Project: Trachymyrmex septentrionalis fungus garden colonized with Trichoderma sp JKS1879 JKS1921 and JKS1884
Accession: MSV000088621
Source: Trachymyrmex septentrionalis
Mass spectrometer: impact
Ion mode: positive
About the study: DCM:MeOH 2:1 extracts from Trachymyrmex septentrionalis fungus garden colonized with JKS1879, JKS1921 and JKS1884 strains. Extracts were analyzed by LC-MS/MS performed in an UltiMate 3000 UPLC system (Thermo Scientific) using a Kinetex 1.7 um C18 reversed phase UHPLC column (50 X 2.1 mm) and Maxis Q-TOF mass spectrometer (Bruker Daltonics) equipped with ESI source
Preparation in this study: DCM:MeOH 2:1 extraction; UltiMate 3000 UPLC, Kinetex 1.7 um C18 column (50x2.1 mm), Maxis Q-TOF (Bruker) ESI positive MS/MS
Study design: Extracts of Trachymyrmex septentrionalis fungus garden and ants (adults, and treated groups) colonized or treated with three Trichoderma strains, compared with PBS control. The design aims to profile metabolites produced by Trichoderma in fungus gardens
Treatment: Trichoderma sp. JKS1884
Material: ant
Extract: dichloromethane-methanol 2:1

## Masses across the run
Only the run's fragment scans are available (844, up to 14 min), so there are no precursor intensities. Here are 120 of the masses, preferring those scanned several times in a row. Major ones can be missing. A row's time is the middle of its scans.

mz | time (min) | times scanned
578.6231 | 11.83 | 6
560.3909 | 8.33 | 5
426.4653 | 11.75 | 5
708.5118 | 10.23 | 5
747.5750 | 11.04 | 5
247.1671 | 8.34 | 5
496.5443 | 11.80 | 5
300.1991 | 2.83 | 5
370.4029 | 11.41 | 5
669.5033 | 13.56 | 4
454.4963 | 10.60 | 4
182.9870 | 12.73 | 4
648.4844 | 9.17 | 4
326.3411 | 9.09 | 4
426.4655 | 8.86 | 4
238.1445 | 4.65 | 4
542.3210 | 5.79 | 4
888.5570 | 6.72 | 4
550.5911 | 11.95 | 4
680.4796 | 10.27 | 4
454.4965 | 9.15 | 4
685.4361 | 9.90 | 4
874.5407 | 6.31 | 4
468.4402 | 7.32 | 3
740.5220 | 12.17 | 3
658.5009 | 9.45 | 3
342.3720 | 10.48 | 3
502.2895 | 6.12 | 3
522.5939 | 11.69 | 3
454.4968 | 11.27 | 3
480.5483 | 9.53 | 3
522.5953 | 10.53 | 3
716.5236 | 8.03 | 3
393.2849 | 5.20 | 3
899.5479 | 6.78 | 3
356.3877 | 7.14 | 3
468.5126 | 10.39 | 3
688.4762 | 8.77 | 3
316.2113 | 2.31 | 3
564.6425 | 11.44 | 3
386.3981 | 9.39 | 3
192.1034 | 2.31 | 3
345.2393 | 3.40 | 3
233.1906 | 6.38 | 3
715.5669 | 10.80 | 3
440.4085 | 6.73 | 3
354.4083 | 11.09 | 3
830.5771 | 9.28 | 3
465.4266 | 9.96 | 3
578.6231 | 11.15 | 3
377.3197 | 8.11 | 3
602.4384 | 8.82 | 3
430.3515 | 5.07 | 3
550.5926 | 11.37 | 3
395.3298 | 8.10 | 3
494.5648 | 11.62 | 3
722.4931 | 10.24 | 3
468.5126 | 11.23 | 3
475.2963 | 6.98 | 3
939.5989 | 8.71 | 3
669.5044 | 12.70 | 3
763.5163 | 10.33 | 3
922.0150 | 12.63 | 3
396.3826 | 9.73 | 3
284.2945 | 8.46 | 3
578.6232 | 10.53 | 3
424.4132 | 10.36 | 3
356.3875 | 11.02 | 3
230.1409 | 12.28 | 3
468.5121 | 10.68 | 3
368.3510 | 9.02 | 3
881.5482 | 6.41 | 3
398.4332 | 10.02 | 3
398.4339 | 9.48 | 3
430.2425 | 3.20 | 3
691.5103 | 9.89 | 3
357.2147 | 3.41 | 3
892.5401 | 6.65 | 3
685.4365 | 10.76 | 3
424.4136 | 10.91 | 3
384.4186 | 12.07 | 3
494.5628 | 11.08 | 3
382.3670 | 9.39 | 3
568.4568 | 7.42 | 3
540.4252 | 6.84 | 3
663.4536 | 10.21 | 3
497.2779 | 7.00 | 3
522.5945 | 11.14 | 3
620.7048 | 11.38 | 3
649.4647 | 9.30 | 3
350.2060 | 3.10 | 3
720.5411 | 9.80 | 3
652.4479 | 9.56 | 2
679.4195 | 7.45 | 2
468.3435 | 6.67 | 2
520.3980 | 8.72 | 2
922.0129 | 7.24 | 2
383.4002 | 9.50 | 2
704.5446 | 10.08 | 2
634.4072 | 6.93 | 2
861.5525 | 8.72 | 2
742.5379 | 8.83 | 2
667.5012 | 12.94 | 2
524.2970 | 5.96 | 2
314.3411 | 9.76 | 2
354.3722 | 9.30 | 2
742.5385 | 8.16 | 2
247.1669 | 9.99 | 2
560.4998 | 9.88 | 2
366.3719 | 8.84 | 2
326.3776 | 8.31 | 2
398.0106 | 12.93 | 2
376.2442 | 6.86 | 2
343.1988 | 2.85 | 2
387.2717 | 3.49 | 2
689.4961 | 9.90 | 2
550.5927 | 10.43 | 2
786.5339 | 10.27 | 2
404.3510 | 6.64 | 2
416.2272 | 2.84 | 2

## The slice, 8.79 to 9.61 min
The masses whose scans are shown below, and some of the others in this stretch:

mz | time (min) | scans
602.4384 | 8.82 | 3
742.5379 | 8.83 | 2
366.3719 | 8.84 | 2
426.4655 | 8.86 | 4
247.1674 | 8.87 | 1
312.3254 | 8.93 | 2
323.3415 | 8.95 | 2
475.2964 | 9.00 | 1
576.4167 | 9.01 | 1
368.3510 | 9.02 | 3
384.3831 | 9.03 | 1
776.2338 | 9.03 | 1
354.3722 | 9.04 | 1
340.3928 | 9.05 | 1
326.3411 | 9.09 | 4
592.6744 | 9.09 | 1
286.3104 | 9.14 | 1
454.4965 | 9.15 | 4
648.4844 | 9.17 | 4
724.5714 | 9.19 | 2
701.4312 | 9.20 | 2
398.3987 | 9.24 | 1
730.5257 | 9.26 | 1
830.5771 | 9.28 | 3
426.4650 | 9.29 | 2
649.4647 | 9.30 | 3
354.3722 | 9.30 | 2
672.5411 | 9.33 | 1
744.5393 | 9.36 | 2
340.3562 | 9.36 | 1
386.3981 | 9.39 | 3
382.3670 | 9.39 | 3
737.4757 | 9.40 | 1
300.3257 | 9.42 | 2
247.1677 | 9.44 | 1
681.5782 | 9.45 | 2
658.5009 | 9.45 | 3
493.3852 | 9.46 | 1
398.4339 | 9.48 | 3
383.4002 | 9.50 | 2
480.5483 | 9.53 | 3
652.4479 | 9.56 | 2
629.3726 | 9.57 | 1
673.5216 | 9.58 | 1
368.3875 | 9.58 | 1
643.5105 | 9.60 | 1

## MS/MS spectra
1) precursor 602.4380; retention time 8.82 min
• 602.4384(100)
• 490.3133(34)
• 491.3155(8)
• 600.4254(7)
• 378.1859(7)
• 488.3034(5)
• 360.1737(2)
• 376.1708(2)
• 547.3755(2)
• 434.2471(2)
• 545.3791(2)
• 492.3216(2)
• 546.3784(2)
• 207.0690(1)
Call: Best ion formula, uncertain: C34H61NNaO6+. This scan alone may not settle the call. Confidence 0.86.
Peak assignments: 488.3034: C26H43NNaO6+ (loss of C8H18); 490.3133: C26H45NNaO6+ (loss of C8H16); 546.3784: C30H53NNaO6+ (loss of C4H8); 602.4384: precursor

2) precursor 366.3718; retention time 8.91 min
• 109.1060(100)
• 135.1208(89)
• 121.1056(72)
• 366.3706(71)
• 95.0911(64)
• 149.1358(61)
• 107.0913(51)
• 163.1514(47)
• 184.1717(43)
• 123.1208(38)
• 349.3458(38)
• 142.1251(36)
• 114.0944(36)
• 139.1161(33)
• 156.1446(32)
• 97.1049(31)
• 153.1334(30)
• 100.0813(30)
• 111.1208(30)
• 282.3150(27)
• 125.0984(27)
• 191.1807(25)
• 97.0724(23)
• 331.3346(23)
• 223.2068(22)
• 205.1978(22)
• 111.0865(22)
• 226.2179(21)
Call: Neutral losses: NH3 to 349.3458.

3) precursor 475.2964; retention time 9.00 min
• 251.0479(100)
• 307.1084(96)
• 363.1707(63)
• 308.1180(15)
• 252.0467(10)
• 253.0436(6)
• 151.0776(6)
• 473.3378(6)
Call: Best ion formula, uncertain: C28H44O4P+. This scan alone may not settle the call.

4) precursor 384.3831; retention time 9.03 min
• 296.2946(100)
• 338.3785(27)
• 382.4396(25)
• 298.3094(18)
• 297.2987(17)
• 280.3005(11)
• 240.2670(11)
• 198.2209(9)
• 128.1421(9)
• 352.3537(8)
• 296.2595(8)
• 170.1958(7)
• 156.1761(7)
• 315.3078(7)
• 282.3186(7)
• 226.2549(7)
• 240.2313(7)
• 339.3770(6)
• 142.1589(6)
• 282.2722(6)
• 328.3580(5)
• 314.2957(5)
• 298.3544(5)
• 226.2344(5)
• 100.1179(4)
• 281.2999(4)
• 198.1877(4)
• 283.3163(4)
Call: Composition C24H50NO2+; not identified further. This scan alone may not settle the call. Confidence 0.91.
Peak assignments: 142.1589: C9H20N+; 156.1761: C10H22N+; 198.1877: C12H24NO+ (loss of C12H26O); 226.2549: C15H32N+ (loss of C9H18O2); 280.3005: C19H38N+ (loss of C5H12O2); 282.3186: C19H40N+ (loss of C5H10O2); 296.2946: C19H38NO+ (loss of C5H12O); 328.3580: C21H46NO+ (loss of C3H4O); 338.3785: C23H48N+ (loss of CH2O2)

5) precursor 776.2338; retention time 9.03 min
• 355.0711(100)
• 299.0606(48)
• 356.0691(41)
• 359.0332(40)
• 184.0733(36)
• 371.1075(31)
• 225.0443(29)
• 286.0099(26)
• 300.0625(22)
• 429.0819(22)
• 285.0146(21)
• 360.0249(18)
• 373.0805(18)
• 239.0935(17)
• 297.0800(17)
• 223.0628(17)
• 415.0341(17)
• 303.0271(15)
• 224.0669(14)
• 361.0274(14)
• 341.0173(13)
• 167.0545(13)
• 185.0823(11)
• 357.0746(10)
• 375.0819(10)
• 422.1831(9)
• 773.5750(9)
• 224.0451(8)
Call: Reads as siloxane background ion. Confidence 0.95.

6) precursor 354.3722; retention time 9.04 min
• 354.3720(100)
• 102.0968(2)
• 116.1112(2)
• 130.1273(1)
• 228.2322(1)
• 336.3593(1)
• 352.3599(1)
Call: Best ion formula, uncertain: C23H48NO+. This scan alone may not settle the call.

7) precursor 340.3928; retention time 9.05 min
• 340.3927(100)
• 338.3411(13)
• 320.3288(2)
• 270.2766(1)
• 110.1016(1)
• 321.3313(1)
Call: Best ion formula, uncertain: C23H50N+. This scan alone may not settle the call.

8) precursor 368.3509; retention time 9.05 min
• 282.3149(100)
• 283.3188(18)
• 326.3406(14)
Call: Composition C23H46NO2+; not identified further. This scan alone may not settle the call. Confidence 0.93.
Peak assignments: 282.3149: C19H40N+ (loss of C4H6O2)

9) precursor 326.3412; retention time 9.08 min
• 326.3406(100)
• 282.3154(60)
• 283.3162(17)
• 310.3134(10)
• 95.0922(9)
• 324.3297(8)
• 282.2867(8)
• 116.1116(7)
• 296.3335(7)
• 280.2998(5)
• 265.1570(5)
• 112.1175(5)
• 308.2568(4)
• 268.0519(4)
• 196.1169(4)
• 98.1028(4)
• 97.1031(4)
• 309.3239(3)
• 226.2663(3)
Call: Neutral losses: CH2O to 296.3335. Ranked ion formulas (unconfirmed): C21H44NO+ 0.72. Top candidate: [M+H]+ of C21H43NO. Under C21H44NO+: assigned product ions: 310.3134 C20H40NO+, 296.3335 C20H42N+, 282.3154 C19H40N+, 280.2998 C19H38N+.

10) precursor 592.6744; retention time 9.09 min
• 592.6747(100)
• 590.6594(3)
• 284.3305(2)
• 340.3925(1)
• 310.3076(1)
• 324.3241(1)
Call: Composition C41H86N+; not identified further.

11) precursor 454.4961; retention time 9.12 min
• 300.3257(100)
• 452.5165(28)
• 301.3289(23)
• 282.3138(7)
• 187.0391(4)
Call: Best ion formula, uncertain: C30H64NO+. Confidence 0.81.
Peak assignments: 300.3257: C19H42NO+ (loss of C11H22)

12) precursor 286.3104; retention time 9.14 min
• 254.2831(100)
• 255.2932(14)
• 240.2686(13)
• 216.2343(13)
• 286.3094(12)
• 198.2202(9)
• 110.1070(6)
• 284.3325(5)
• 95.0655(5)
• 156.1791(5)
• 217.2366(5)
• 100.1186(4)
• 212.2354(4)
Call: Composition C18H40NO+; not identified further. This scan alone may not settle the call.

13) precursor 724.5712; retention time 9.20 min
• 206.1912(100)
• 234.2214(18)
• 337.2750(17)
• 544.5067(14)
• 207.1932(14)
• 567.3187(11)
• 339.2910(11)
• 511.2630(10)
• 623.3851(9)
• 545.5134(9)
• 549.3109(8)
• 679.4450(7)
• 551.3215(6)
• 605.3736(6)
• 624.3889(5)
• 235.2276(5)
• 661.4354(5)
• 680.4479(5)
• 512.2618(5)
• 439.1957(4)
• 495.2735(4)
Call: A weak lead: HexCer 36:3;O2, C42H77NO8, [M+H]+. Confidence 0.63.
Peak assignments: 206.1912: C14H24N+; 234.2214: C16H28N+; 337.2750: C21H37O3+; 339.2910: C21H39O3+

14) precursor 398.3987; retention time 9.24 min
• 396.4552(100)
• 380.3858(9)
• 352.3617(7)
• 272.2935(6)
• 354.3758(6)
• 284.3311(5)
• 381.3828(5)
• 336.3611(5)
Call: Best ion formula, uncertain: C25H52NO2+. Much of the strong signal is not assigned to this ion.

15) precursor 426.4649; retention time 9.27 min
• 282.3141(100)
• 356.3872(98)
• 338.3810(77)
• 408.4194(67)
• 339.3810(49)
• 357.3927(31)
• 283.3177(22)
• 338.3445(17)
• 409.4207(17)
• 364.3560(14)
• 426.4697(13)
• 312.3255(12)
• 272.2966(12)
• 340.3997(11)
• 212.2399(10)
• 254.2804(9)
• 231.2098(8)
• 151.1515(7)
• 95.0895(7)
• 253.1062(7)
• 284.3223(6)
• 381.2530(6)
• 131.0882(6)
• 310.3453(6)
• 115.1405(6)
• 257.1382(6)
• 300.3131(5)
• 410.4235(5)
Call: Best ion formula, uncertain: C28H60NO+.

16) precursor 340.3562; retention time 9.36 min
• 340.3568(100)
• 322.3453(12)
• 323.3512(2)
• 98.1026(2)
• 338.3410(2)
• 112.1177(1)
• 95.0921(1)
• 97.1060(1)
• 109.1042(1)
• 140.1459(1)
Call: Composition C22H46NO+; not identified further. This scan alone may not settle the call.

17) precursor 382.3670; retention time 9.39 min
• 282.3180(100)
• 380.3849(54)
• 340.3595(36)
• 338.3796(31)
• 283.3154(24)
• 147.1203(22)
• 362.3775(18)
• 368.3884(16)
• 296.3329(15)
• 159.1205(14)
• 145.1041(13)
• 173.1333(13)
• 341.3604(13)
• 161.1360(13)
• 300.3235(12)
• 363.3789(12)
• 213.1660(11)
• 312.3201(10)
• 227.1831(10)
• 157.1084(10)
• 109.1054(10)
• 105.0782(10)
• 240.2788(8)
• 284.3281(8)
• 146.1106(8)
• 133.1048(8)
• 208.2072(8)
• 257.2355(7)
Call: Best ion formula, uncertain: C24H48NO2+.

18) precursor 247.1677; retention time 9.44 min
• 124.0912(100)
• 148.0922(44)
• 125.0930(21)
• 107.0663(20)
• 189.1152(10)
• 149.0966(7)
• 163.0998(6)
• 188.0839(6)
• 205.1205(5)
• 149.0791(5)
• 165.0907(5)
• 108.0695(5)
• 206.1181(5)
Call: Best ion formula, uncertain: C12H19N6+. This scan alone may not settle the call. Much of the strong signal is not assigned to this ion.

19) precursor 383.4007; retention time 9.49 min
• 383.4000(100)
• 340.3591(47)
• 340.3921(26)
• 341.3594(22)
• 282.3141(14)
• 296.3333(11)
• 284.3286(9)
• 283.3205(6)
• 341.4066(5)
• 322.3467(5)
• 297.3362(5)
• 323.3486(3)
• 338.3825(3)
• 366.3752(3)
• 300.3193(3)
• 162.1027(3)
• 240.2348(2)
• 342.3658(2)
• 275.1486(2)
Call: Best ion formula, uncertain: C24H51N2O+. This scan alone may not settle the call.

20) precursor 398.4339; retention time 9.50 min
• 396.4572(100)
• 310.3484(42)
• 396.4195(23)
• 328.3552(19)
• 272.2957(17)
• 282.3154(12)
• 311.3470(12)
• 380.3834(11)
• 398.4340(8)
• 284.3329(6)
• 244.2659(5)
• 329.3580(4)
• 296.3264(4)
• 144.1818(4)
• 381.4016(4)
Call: Best ion formula, uncertain: C26H56NO+.

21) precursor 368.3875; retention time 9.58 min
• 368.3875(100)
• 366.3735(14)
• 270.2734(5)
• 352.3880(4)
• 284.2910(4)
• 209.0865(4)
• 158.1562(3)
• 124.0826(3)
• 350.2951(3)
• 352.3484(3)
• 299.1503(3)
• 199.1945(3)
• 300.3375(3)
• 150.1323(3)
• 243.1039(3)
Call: Best ion formula, uncertain: C24H50NO+. This scan alone may not settle the call.

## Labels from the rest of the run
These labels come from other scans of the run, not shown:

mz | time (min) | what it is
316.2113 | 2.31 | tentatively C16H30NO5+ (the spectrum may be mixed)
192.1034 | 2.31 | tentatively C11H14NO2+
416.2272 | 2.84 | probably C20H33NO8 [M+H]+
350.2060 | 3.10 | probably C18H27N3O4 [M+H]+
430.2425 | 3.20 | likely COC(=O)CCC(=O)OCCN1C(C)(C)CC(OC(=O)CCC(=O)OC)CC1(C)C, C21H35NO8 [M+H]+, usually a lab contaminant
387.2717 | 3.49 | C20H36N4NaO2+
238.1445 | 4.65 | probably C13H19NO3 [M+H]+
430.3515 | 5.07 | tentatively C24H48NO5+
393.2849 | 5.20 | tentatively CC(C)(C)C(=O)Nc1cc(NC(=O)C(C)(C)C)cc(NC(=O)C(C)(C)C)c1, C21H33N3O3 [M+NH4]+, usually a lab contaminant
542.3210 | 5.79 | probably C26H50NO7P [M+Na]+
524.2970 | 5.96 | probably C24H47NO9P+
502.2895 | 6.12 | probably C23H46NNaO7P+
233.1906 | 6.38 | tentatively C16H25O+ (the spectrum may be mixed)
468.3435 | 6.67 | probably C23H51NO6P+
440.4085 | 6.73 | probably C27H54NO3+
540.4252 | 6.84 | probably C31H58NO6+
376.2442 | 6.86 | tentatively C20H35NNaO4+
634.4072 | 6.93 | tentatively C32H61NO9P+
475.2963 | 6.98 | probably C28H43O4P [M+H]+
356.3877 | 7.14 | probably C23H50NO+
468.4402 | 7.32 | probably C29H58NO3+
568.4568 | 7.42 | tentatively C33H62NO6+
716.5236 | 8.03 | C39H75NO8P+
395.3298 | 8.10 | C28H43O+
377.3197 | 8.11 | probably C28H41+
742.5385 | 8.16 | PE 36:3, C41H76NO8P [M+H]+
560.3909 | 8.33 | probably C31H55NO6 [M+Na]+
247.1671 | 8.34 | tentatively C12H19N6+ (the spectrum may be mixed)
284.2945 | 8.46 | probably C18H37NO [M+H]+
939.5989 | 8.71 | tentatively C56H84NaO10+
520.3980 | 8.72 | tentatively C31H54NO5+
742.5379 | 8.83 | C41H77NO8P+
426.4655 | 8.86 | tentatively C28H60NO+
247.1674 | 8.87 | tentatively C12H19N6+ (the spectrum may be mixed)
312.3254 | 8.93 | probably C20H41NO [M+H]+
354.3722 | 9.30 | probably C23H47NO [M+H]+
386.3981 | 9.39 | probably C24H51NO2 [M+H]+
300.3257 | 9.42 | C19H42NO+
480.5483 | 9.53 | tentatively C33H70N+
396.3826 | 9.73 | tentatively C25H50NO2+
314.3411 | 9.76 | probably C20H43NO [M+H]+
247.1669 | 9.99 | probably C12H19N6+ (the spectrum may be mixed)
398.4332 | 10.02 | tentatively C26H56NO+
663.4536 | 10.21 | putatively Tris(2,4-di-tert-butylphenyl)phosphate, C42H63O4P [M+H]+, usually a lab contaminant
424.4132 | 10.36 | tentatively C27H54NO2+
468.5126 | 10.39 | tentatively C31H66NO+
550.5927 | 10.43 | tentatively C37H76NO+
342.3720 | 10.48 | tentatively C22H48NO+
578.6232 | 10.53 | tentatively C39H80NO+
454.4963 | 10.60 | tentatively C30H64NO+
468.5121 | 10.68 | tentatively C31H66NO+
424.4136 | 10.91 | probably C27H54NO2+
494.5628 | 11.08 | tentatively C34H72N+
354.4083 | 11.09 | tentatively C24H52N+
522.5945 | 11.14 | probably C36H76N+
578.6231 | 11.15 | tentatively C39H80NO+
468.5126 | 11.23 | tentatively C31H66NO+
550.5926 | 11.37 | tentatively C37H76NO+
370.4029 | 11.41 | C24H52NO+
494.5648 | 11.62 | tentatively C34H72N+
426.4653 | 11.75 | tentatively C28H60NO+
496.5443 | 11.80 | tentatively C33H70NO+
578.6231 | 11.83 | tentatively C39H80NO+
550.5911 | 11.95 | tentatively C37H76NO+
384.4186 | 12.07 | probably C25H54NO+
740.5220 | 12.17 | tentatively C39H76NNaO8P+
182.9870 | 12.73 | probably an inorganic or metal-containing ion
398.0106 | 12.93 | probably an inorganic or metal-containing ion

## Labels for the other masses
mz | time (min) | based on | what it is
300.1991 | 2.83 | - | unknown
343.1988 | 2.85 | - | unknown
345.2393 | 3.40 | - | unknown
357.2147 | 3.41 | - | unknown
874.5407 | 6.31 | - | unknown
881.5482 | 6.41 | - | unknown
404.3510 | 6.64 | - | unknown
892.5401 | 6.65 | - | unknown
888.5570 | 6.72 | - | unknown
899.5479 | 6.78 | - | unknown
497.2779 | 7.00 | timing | probably [M+Na]+ of the molecule that gives 475.2963 (C28H43O4P)
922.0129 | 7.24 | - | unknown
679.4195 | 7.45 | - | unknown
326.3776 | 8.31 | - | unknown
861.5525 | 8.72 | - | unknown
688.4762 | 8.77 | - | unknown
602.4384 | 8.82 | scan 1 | tentatively C34H61NNaO6+
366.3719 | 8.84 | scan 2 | unknown
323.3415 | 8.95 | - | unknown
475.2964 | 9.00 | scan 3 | tentatively C28H44O4P+
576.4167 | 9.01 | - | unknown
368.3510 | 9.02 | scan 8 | probably C23H46NO2+
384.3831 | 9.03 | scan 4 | probably C24H50NO2+
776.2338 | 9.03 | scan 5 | probably a siloxane background ion
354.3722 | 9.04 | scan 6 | tentatively C23H48NO+
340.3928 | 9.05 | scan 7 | tentatively C23H50N+
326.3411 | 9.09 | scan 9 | unknown
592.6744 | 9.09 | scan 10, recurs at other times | probably C41H86N+ (perhaps background, or a peak's tail)
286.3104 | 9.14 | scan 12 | probably C18H40NO+
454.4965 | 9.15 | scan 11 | tentatively C30H64NO+
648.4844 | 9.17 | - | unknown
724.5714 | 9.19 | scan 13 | tentatively HexCer 36:3;O2, C42H77NO8 [M+H]+
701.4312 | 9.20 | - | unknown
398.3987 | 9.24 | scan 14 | tentatively C25H52NO2+ (the spectrum may be mixed)
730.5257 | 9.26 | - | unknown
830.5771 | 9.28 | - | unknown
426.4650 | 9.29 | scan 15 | tentatively C28H60NO+
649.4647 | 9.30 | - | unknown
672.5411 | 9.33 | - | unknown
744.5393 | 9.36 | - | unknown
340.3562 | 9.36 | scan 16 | probably C22H46NO+
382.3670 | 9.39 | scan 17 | tentatively C24H48NO2+
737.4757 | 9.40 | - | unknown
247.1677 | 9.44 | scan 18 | tentatively C12H19N6+ (the spectrum may be mixed)
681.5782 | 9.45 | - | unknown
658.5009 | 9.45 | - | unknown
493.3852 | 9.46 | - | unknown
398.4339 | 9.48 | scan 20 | tentatively C26H56NO+
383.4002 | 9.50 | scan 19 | tentatively C24H51N2O+
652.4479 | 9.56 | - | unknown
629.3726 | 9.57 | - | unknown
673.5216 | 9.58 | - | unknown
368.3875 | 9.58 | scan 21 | tentatively C24H50NO+
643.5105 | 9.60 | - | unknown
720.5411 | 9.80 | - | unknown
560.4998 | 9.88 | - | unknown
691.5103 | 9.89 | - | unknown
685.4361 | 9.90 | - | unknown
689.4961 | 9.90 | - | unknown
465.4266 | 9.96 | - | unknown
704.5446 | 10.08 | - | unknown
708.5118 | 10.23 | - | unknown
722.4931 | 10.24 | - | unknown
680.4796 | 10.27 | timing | probably [M+NH4]+ of the molecule that gives 663.4536 (putatively Tris(2,4-di-tert-butylphenyl)phosphate), usually a lab contaminant
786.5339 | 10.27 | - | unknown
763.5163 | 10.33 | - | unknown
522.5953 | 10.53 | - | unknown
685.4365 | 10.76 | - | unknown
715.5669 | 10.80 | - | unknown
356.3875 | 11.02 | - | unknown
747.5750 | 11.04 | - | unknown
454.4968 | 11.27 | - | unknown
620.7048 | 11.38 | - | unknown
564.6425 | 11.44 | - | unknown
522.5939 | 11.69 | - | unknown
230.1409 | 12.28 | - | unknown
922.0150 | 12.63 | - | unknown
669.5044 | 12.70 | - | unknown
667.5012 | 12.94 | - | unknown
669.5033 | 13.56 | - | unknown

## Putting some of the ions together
- At 6.98 min, 2 masses probably come from one molecule, C28H43O4P: 475.2963 [M+H]+ and 497.2779 [M+Na]+.
- At 10.21 min, 2 masses probably come from one molecule, putatively Tris(2,4-di-tert-butylphenyl)phosphate (C42H63O4P), usually a lab contaminant: 663.4536 [M+H]+ and 680.4796 [M+NH4]+.